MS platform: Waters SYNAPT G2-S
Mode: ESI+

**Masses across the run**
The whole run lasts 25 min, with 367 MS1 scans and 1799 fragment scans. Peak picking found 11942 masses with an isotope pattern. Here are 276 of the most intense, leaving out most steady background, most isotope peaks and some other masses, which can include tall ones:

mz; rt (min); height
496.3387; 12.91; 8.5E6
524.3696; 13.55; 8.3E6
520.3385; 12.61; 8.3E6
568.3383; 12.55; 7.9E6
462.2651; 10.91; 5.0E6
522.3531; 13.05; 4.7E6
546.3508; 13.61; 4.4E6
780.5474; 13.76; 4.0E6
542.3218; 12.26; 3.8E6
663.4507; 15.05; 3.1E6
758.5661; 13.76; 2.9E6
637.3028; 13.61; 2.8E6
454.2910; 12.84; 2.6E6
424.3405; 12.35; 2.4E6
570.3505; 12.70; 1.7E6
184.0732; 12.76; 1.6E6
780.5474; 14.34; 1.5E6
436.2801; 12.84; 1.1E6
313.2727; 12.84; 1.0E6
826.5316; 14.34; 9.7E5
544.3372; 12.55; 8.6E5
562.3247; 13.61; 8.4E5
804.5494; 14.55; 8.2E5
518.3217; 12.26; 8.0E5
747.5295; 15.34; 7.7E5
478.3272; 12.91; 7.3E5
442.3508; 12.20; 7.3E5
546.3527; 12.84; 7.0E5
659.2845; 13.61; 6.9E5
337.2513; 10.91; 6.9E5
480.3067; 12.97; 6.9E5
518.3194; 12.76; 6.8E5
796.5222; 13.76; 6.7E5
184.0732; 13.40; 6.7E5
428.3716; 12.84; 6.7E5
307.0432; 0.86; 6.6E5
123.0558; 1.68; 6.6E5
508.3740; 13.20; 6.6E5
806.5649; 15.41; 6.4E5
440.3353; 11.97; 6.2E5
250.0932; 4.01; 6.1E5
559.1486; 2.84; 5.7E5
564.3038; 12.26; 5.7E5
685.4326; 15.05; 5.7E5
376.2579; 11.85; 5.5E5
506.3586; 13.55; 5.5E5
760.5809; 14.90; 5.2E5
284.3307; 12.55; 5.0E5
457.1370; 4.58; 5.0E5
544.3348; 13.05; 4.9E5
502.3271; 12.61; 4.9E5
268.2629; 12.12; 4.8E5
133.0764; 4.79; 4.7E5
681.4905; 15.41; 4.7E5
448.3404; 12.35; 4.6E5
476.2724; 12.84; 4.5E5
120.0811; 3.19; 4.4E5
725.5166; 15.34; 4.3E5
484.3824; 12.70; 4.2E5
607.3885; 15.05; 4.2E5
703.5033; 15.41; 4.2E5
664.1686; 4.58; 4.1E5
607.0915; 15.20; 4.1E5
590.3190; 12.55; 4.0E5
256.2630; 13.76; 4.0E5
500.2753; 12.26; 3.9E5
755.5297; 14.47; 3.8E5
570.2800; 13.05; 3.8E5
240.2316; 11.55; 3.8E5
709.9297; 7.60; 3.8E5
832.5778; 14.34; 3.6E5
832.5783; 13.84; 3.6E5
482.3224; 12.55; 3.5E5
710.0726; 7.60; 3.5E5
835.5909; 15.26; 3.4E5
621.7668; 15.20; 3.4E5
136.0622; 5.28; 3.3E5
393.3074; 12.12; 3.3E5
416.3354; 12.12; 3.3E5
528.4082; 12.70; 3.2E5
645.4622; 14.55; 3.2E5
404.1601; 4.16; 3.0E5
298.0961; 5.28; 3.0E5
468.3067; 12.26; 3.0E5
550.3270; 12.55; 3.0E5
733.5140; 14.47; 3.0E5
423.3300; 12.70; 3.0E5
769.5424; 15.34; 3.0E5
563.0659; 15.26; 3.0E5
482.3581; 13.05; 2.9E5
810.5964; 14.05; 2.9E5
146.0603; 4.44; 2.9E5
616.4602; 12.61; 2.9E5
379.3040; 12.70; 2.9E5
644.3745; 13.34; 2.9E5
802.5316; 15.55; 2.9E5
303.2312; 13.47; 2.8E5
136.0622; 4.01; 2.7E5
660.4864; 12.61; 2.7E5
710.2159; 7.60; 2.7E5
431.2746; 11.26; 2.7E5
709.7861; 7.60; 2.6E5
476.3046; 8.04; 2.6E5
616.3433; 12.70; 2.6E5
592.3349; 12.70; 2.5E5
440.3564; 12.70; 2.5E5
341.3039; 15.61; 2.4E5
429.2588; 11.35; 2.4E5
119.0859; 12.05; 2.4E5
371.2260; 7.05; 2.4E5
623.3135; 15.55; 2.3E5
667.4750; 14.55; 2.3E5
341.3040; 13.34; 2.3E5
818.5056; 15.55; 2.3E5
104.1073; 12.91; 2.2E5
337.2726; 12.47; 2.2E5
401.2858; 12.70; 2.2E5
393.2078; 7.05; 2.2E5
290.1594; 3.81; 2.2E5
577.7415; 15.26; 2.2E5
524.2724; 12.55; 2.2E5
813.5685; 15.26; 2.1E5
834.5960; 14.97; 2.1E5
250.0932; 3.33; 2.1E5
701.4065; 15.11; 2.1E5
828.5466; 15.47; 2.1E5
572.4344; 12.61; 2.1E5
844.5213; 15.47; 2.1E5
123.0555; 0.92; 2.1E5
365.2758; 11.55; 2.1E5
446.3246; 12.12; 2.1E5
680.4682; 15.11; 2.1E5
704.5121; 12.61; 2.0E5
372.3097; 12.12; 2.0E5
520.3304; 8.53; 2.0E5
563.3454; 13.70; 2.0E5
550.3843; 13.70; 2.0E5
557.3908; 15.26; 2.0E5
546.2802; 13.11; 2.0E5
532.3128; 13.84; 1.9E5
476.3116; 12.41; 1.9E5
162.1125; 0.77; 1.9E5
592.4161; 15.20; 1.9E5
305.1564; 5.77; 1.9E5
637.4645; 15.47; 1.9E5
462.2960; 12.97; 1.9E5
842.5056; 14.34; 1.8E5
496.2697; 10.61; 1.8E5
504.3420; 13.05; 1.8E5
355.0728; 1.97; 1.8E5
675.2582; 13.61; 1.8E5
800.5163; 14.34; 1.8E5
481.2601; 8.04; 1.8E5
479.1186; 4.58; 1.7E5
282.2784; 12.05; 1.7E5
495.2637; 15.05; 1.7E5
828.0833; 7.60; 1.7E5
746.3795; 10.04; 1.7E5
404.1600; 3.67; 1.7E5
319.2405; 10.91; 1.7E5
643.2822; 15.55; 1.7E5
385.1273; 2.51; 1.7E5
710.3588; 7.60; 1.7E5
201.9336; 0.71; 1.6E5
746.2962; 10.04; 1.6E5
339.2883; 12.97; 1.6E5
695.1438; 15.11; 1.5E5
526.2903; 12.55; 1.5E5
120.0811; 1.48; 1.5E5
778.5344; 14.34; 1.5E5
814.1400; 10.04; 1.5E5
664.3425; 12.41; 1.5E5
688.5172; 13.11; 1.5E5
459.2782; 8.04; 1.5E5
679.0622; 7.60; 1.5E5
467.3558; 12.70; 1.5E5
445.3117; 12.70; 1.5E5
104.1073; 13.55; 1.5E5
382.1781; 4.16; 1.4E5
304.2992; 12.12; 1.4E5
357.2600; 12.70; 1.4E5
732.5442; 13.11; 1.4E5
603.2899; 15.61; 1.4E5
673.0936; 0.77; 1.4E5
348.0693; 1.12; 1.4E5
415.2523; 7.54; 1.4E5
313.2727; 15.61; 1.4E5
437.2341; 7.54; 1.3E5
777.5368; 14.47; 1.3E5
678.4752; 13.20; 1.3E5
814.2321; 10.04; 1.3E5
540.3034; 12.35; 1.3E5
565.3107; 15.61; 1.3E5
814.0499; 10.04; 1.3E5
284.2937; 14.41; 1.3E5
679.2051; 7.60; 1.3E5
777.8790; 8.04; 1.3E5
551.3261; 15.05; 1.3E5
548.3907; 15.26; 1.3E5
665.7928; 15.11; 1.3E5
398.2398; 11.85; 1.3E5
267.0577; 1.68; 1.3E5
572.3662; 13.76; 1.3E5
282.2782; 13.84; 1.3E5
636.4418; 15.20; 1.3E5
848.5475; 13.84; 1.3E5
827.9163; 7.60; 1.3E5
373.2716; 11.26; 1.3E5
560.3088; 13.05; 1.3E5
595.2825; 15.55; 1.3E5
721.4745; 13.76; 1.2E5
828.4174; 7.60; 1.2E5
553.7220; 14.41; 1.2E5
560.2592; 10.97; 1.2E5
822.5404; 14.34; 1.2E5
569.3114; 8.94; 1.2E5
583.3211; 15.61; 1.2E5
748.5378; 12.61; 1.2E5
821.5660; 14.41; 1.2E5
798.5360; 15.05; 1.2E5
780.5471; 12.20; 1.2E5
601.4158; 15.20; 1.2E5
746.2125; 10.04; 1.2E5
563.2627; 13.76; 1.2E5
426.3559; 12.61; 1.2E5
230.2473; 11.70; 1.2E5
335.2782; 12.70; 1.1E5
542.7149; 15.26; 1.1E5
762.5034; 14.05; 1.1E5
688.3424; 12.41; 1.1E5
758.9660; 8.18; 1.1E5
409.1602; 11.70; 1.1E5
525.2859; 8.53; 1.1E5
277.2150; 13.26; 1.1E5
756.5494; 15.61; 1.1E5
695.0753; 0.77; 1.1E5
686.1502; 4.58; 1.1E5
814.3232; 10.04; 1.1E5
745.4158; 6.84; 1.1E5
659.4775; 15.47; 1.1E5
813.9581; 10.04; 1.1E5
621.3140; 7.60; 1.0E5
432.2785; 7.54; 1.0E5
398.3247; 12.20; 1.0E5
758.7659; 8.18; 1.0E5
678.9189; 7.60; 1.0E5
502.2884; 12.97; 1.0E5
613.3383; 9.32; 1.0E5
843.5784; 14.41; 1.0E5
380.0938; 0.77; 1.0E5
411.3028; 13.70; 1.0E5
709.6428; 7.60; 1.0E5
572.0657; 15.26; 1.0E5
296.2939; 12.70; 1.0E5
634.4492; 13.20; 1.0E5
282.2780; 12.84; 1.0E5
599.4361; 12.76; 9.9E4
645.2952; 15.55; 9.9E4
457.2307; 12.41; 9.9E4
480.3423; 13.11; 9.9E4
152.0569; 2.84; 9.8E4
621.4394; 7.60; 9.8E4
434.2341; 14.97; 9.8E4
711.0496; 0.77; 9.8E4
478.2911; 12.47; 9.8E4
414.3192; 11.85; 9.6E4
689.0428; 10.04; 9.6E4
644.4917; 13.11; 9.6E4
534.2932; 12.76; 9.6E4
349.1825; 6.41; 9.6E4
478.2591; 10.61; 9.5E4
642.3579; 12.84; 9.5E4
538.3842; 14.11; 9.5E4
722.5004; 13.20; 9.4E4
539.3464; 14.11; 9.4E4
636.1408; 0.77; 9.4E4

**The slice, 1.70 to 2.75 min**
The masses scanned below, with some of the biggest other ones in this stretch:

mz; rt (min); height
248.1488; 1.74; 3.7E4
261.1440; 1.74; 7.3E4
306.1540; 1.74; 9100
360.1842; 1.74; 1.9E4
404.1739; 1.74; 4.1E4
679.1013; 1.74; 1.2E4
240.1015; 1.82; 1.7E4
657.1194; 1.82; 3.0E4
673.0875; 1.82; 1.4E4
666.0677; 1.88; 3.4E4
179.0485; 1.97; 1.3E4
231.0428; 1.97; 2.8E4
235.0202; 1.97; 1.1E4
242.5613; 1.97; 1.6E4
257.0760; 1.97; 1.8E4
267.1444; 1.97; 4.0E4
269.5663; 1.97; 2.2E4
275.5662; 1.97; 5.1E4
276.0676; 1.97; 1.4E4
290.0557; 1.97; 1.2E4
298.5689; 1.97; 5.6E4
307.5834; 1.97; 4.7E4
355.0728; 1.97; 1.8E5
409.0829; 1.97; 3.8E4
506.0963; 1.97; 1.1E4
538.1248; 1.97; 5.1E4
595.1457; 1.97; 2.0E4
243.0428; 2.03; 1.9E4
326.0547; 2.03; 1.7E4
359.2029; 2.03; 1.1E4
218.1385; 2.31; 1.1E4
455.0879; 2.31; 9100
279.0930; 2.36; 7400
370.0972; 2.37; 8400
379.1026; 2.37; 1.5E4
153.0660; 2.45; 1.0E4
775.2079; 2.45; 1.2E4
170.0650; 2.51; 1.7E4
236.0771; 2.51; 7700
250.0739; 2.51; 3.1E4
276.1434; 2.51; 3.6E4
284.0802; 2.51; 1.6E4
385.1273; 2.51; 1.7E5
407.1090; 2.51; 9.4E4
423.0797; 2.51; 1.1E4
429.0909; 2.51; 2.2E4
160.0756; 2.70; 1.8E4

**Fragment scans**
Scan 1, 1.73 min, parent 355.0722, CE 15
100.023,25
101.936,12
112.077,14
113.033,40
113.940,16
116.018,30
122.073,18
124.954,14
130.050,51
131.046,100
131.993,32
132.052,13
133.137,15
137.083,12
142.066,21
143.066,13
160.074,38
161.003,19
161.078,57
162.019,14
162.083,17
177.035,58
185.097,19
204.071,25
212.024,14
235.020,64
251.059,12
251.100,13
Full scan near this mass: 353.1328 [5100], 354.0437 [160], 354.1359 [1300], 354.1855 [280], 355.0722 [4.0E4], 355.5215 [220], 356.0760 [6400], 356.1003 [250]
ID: [M+H]+ of C10H18N4O6S2; a weak lead is Cys-Gly disulfide, NC(CSSCC(N)C(=O)NCC(=O)O)C(=O)NCC(=O)O or something close to it. A better scan would help confirm this.
Fragment ions: m/z 235.020 C7H11N2O3S2+ (C3H8N2O3 lost) | m/z 212.024 C5H10NO6S+ (C5H9N3S lost) | m/z 177.035 C8H7N3S+• | m/z 161.003 C4H5N2O3S+ (C6H14N2O3S lost) | m/z 137.083 C6H9N4+ | m/z 131.046 C4H7N2O3+ | m/z 130.050 C5H8NO3+ | m/z 124.954 CHO5S+ | m/z 122.073 C8H10O+• | m/z 116.018 C4H6NOS+ | m/z 112.077 C6H10NO+ | m/z 100.023 C4H6NS+

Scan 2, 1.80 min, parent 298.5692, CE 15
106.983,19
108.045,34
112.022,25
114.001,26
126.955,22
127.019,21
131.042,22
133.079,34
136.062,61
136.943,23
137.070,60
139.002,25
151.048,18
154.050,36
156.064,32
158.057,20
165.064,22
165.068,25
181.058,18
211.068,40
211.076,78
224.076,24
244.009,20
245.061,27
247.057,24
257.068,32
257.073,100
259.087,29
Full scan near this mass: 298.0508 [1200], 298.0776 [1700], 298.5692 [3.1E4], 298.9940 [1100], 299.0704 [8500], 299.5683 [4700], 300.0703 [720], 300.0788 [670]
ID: Reads as multiply charged ion. This ion alone may not settle the call.

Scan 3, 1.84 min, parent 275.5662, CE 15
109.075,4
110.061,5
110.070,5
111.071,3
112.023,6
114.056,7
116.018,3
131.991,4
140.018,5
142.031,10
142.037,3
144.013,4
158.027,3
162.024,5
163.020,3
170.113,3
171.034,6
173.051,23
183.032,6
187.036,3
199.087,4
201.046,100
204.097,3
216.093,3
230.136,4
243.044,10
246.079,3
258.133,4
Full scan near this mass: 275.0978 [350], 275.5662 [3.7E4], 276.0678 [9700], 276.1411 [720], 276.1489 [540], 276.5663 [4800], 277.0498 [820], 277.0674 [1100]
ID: Reads as multiply charged ion. This ion alone may not settle the call.

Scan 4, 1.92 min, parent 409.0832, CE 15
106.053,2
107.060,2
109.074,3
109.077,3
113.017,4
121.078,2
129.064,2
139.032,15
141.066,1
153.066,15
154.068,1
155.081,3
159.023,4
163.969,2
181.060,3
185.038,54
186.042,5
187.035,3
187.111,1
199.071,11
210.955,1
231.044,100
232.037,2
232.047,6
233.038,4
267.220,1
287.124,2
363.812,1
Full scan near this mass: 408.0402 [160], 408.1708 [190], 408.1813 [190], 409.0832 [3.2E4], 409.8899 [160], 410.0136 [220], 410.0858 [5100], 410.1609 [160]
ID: Tentative formulas, best first: C21H17N2O5S+ 0.19.

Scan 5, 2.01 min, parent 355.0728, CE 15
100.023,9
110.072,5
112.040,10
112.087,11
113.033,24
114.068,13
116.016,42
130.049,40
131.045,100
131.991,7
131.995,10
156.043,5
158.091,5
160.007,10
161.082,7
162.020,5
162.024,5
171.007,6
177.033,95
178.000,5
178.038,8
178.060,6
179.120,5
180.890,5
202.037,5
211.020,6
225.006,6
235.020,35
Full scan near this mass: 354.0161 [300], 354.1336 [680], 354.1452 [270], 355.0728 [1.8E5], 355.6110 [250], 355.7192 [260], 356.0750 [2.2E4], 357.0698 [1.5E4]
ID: [M+H]+ of C10H18N4O6S2; a weak lead is Cys-Gly disulfide, NC(CSSCC(N)C(=O)NCC(=O)O)C(=O)NCC(=O)O or something close to it.
Ranked candidates for C10H18N4O6S2 [M+H]+: Cys-Gly disulfide, NC(CSSCC(N)C(=O)NCC(=O)O)C(=O)NCC(=O)O: 0.36 | other: 0.64
Fragment ions: m/z 235.020 C7H11N2O3S2+ (C3H8N2O3 lost) | m/z 211.020 C5H11N2O3S2+ (C5H8N2O3 lost) | m/z 179.120 C10H15N2O+ (H4N2O5S2 lost) | m/z 178.000 C5H8NO2S2+ (C5H11N3O4 lost) | m/z 177.033 C5H9N2O3S+ (C5H10N2O3S lost) | m/z 160.007 C5H6NO3S+ (C5H13N3O3S lost) | m/z 131.045 C4H7N2O3+ | m/z 116.016 C4H6NOS+ | m/z 112.087 C5H10N3+ | m/z 112.040 C5H6NO2+ | m/z 110.072 C5H8N3+ | m/z 100.023 C4H6NS+

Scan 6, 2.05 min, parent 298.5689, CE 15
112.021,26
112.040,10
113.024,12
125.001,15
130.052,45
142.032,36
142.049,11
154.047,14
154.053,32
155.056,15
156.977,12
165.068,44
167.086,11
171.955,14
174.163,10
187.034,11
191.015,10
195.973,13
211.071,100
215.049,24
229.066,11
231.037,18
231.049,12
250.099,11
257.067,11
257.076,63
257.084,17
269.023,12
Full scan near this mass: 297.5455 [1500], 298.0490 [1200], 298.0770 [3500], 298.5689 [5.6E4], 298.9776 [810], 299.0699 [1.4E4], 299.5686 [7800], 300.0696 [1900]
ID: Reads as multiply charged ion. This ion alone may not settle the call.

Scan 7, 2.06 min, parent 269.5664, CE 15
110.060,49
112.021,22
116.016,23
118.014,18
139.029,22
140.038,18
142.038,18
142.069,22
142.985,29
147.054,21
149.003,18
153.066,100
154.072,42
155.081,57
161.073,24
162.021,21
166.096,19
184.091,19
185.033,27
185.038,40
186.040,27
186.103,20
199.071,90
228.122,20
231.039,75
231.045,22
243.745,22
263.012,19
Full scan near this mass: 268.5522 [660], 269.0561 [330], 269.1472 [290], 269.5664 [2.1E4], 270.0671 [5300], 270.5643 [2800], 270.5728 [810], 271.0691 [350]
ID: Reads as multiply charged ion. This ion alone may not settle the call.

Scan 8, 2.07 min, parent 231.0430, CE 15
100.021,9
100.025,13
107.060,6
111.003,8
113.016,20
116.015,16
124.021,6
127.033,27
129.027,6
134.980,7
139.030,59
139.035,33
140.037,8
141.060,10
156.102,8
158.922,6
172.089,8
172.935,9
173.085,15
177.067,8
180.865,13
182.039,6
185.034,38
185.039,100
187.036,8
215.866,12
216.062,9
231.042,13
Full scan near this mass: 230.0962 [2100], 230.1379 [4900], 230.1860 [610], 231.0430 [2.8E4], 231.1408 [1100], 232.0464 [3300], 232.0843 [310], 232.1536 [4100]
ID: Ion formula probably C8H11N2O4S+. A better scan would help confirm this.

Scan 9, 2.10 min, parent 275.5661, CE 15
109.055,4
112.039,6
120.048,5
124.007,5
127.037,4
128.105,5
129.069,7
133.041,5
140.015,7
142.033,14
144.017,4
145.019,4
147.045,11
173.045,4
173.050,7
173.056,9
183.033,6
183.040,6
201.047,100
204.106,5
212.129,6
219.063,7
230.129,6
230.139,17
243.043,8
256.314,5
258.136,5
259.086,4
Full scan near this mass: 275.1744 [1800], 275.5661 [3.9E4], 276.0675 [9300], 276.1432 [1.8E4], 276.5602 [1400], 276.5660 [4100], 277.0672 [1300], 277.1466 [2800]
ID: Reads as multiply charged ion. This ion alone may not settle the call.

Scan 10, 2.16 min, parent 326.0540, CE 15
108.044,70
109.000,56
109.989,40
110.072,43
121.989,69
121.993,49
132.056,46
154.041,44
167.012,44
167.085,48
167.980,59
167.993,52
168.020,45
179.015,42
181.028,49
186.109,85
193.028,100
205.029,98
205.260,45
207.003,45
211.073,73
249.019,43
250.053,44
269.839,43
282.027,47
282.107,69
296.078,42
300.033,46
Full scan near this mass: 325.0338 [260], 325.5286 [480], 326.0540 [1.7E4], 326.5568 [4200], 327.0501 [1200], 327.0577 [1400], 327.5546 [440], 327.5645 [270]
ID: Reads as multiply charged ion. This ion alone may not settle the call.

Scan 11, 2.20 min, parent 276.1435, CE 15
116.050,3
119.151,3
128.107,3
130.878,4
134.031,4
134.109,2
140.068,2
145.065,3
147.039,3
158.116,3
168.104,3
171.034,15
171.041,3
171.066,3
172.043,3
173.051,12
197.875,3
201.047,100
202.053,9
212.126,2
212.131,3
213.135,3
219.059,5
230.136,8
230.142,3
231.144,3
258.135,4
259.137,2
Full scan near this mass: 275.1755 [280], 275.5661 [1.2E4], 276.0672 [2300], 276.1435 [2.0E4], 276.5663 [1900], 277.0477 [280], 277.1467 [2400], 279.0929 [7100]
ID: Ion formula probably C12H22NO6+. The call may need more than this one scan. Much of the strong signal is not assigned to this ion.

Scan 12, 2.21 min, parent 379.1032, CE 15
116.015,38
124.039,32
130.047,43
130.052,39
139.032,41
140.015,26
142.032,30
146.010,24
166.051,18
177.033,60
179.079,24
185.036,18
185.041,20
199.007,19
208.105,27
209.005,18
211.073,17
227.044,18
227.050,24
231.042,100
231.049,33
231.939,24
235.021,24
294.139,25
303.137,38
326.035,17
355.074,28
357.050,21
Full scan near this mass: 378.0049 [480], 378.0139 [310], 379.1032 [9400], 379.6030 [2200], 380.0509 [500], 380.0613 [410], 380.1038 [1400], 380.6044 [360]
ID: Reads as multiply charged ion. This ion alone may not settle the call.

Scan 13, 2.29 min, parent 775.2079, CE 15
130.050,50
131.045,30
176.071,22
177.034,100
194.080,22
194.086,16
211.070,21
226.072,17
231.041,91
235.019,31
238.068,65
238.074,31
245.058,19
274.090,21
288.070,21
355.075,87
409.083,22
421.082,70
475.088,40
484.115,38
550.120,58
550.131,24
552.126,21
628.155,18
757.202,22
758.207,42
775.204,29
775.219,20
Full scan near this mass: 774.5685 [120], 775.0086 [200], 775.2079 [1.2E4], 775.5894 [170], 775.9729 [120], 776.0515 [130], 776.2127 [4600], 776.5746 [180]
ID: Ion formula probably C26H43N6O17S2+.
Ranked candidates for C26H42N6O17S2 [M+H]+: NC(CCC(=O)NC(CSSCC(NC(=O)CCC(NCC(=O)C(O)C(O)C(O)CO)C(=O)O)C(=O)NCC(=O)O)C(=O)NCC(=O)O)C(=O)O (in silico): 0.17 | other: 0.83
Fragment ions: m/z 775.219 C26H43N6O17S2+ (precursor) | m/z 758.207 C26H42N6O16S2+• | m/z 757.202 C26H41N6O16S2+ (H2O lost) | m/z 211.070 C5H15N4OS2+ | m/z 194.086 C7H16NO3S+ | m/z 176.071 C10H10NO2+ | m/z 131.045 C4H7N2O3+ | m/z 130.050 C5H8NO3+

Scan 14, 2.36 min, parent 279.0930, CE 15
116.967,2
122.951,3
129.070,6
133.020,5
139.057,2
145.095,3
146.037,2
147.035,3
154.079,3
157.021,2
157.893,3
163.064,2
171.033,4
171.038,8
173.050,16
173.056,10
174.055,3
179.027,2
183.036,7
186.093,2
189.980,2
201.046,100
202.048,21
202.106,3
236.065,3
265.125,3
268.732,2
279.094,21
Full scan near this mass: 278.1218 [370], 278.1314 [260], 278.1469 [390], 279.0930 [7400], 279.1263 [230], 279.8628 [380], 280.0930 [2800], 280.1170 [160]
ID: [M+H]+ of C18H15OP; best candidate, uncertain: Triphenylphosphine oxide, O=P(c1ccccc1)(c1ccccc1)c1ccccc1. Likely class: Benzene and substituted derivatives. A better scan would help confirm this.
Ranked candidates for C18H15OP [M+H]+: Triphenylphosphine oxide, O=P(c1ccccc1)(c1ccccc1)c1ccccc1: 0.70 | other: 0.30
Fragment ions: m/z 279.094 C18H16OP+ (precursor) | m/z 201.046 C12H10OP+ (C6H6 lost)

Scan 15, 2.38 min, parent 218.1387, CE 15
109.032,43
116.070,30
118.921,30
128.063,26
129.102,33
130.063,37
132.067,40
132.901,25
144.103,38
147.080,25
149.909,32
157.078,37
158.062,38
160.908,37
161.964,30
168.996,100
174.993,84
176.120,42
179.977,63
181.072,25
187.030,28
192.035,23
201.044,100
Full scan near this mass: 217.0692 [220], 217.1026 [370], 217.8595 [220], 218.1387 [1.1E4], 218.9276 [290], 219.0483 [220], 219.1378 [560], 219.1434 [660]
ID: Ion formula probably C10H20NO4+. A better scan would help confirm this. Much of the strong signal is not assigned to this ion.

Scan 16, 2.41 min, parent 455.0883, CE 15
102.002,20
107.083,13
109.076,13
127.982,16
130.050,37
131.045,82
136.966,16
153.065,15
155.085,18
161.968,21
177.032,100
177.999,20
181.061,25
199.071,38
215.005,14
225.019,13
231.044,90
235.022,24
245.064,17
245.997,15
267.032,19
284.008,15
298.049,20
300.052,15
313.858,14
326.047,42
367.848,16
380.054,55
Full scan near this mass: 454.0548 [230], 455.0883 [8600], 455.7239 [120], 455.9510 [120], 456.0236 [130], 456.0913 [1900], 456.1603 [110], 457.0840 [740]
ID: Precursor loses C5H7NO3 to 326.047. Small ions: 130.050 C5H8NO3+, 109.076 C6H9N2+.

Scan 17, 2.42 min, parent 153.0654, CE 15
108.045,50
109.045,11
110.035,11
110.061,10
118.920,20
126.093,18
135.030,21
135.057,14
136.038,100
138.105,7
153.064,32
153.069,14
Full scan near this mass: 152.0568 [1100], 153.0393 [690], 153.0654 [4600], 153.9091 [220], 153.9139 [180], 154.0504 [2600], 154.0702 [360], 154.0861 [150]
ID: Ion formula C7H9N2O2+; adduct and structure open. A better scan would help confirm this.

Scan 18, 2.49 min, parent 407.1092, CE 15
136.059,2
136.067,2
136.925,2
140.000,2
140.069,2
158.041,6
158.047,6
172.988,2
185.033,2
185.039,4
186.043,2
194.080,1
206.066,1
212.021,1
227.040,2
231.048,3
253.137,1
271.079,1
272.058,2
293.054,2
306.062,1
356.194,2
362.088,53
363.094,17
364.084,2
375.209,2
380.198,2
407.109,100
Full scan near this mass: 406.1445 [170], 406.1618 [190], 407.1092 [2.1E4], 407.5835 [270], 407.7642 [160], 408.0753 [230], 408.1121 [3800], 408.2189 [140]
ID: Likely S-adenosylhomocysteine, Nc1ncnc2c1ncn2C1OC(CSCCC(N)C(=O)O)C(O)C1O (C14H20N6O5S, [M+Na]+). Likely class: 5'-deoxyribonucleosides.
Ranked candidates for C14H20N6O5S [M+Na]+: S-adenosylhomocysteine, Nc1ncnc2c1ncn2C1OC(CSCCC(N)C(=O)O)C(O)C1O: 0.82 | other: 0.18
Fragment ions: m/z 407.109 C14H20N6NaO5S+ (precursor) | m/z 362.088 C13H17N5NaO4S+ (CH3NO lost) | m/z 140.069 C5H11NNaO2+

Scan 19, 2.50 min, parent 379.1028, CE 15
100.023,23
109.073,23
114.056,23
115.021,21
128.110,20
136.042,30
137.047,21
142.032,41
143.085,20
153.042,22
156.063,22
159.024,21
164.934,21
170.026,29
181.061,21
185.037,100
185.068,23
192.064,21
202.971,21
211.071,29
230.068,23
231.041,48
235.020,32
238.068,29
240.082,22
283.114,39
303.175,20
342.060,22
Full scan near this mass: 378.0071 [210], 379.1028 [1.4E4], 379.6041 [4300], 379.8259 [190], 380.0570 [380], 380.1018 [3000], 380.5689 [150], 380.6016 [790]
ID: Reads as multiply charged ion. This ion alone may not settle the call.

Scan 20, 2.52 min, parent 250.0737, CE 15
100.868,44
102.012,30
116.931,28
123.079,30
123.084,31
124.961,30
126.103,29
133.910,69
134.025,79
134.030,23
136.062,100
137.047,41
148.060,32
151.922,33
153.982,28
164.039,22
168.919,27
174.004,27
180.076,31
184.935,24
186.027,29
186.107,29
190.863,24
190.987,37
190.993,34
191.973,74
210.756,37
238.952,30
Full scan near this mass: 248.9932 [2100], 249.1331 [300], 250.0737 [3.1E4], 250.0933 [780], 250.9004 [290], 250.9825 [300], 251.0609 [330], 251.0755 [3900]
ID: Ion formula probably C9H16NO5S+. The call may need more than this one scan. Much of the strong signal is not assigned to this ion.

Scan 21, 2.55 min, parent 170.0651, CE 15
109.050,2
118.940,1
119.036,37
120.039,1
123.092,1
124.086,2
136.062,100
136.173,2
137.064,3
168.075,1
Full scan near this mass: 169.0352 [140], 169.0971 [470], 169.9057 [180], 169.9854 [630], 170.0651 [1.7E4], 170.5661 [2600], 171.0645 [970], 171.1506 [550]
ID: Reads as multiply charged ion. This ion alone may not settle the call.

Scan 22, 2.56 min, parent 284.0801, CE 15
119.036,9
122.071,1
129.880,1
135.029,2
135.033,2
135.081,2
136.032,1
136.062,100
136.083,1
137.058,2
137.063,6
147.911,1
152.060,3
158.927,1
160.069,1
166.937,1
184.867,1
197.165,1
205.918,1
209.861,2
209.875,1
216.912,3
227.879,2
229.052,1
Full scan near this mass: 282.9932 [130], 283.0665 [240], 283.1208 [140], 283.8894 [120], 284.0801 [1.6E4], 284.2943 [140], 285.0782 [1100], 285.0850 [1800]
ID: Ion formula probably C10H14N5O3S+.
Fragment ions: m/z 136.062 C5H6N5+ (C5H8O3S lost) | m/z 119.036 C5H3N4+ (C5H11NO3S lost)

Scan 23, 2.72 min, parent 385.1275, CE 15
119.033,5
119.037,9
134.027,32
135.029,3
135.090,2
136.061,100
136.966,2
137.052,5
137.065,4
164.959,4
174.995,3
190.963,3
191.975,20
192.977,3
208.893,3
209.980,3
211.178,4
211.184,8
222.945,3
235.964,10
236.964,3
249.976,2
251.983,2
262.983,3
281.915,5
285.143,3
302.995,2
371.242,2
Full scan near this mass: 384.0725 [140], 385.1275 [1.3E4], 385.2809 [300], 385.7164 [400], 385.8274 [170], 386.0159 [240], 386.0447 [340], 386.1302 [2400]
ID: This mass peaks at the same time as that of scan 18, and the two masses fit one molecule, C14H20N6O5S, as [M+Na]+ there and [M+H]+ here. Likely S-adenosylhomocysteine, Nc1ncnc2c1ncn2C1OC(CSCCC(N)C(=O)O)C(O)C1O (C14H20N6O5S, [M+H]+). Likely class: 5'-deoxyribonucleosides.
Ranked candidates for C14H20N6O5S [M+H]+: S-adenosylhomocysteine, Nc1ncnc2c1ncn2C1OC(CSCCC(N)C(=O)O)C(O)C1O: 0.82 | other: 0.18
Fragment ions: m/z 134.027 C4H8NO2S+ (*SCCC(N)C(=O)O)

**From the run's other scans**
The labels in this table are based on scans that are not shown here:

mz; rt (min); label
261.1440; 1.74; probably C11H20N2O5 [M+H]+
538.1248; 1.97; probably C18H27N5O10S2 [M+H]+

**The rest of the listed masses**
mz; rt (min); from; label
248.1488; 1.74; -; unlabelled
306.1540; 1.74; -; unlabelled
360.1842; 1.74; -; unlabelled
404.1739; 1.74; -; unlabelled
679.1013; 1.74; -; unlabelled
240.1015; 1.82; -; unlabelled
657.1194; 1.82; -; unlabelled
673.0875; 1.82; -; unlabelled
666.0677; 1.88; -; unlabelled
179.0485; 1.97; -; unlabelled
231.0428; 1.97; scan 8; tentatively C8H11N2O4S+
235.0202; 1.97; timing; probably an in-source fragment of the molecule that gives 355.0728 (tentatively Cys-Gly disulfide or an isomer)
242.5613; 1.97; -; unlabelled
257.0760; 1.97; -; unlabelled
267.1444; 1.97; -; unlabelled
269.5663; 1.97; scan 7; probably a multiply charged ion
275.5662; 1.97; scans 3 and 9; probably a multiply charged ion
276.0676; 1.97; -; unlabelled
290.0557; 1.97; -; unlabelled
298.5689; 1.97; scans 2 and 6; probably a multiply charged ion
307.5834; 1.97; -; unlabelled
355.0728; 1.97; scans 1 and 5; tentatively Cys-Gly disulfide or an isomer, C10H18N4O6S2 [M+H]+
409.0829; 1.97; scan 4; unlabelled
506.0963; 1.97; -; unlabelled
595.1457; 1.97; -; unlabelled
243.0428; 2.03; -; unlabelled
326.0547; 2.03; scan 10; probably a multiply charged ion
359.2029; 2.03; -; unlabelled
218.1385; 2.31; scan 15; tentatively C10H20NO4+ (the spectrum may be mixed)
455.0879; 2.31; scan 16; unlabelled
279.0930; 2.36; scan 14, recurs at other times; tentatively Triphenylphosphine oxide, C18H15OP [M+H]+, usually a lab contaminant (perhaps background, or a peak's tail)
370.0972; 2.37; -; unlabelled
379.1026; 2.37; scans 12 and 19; probably a multiply charged ion
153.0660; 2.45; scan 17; probably C7H9N2O2+
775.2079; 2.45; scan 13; tentatively C26H43N6O17S2+
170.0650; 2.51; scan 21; probably a multiply charged ion
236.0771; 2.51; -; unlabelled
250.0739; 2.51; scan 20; tentatively C9H16NO5S+ (the spectrum may be mixed)
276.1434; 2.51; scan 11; tentatively C12H22NO6+ (the spectrum may be mixed)
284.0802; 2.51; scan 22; tentatively C10H14N5O3S+
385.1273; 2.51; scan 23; likely S-adenosylhomocysteine, C14H20N6O5S [M+H]+
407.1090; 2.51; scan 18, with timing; probably [M+Na]+ of the molecule that gives 385.1273 (likely S-adenosylhomocysteine)
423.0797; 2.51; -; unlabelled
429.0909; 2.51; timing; probably [M+2Na-H]+ of the molecule that gives 385.1273 (likely S-adenosylhomocysteine)
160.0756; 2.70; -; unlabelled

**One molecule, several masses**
- At 1.97 min, 2 masses probably come from one molecule, tentatively Cys-Gly disulfide or an isomer (C10H18N4O6S2): 355.0728 [M+H]+ and 235.0202 fragment.
- At 2.51 min, 3 masses probably come from one molecule, likely S-adenosylhomocysteine (C14H20N6O5S): 385.1273 [M+H]+, 407.1090 [M+Na]+ and 429.0909 [M+2Na-H]+.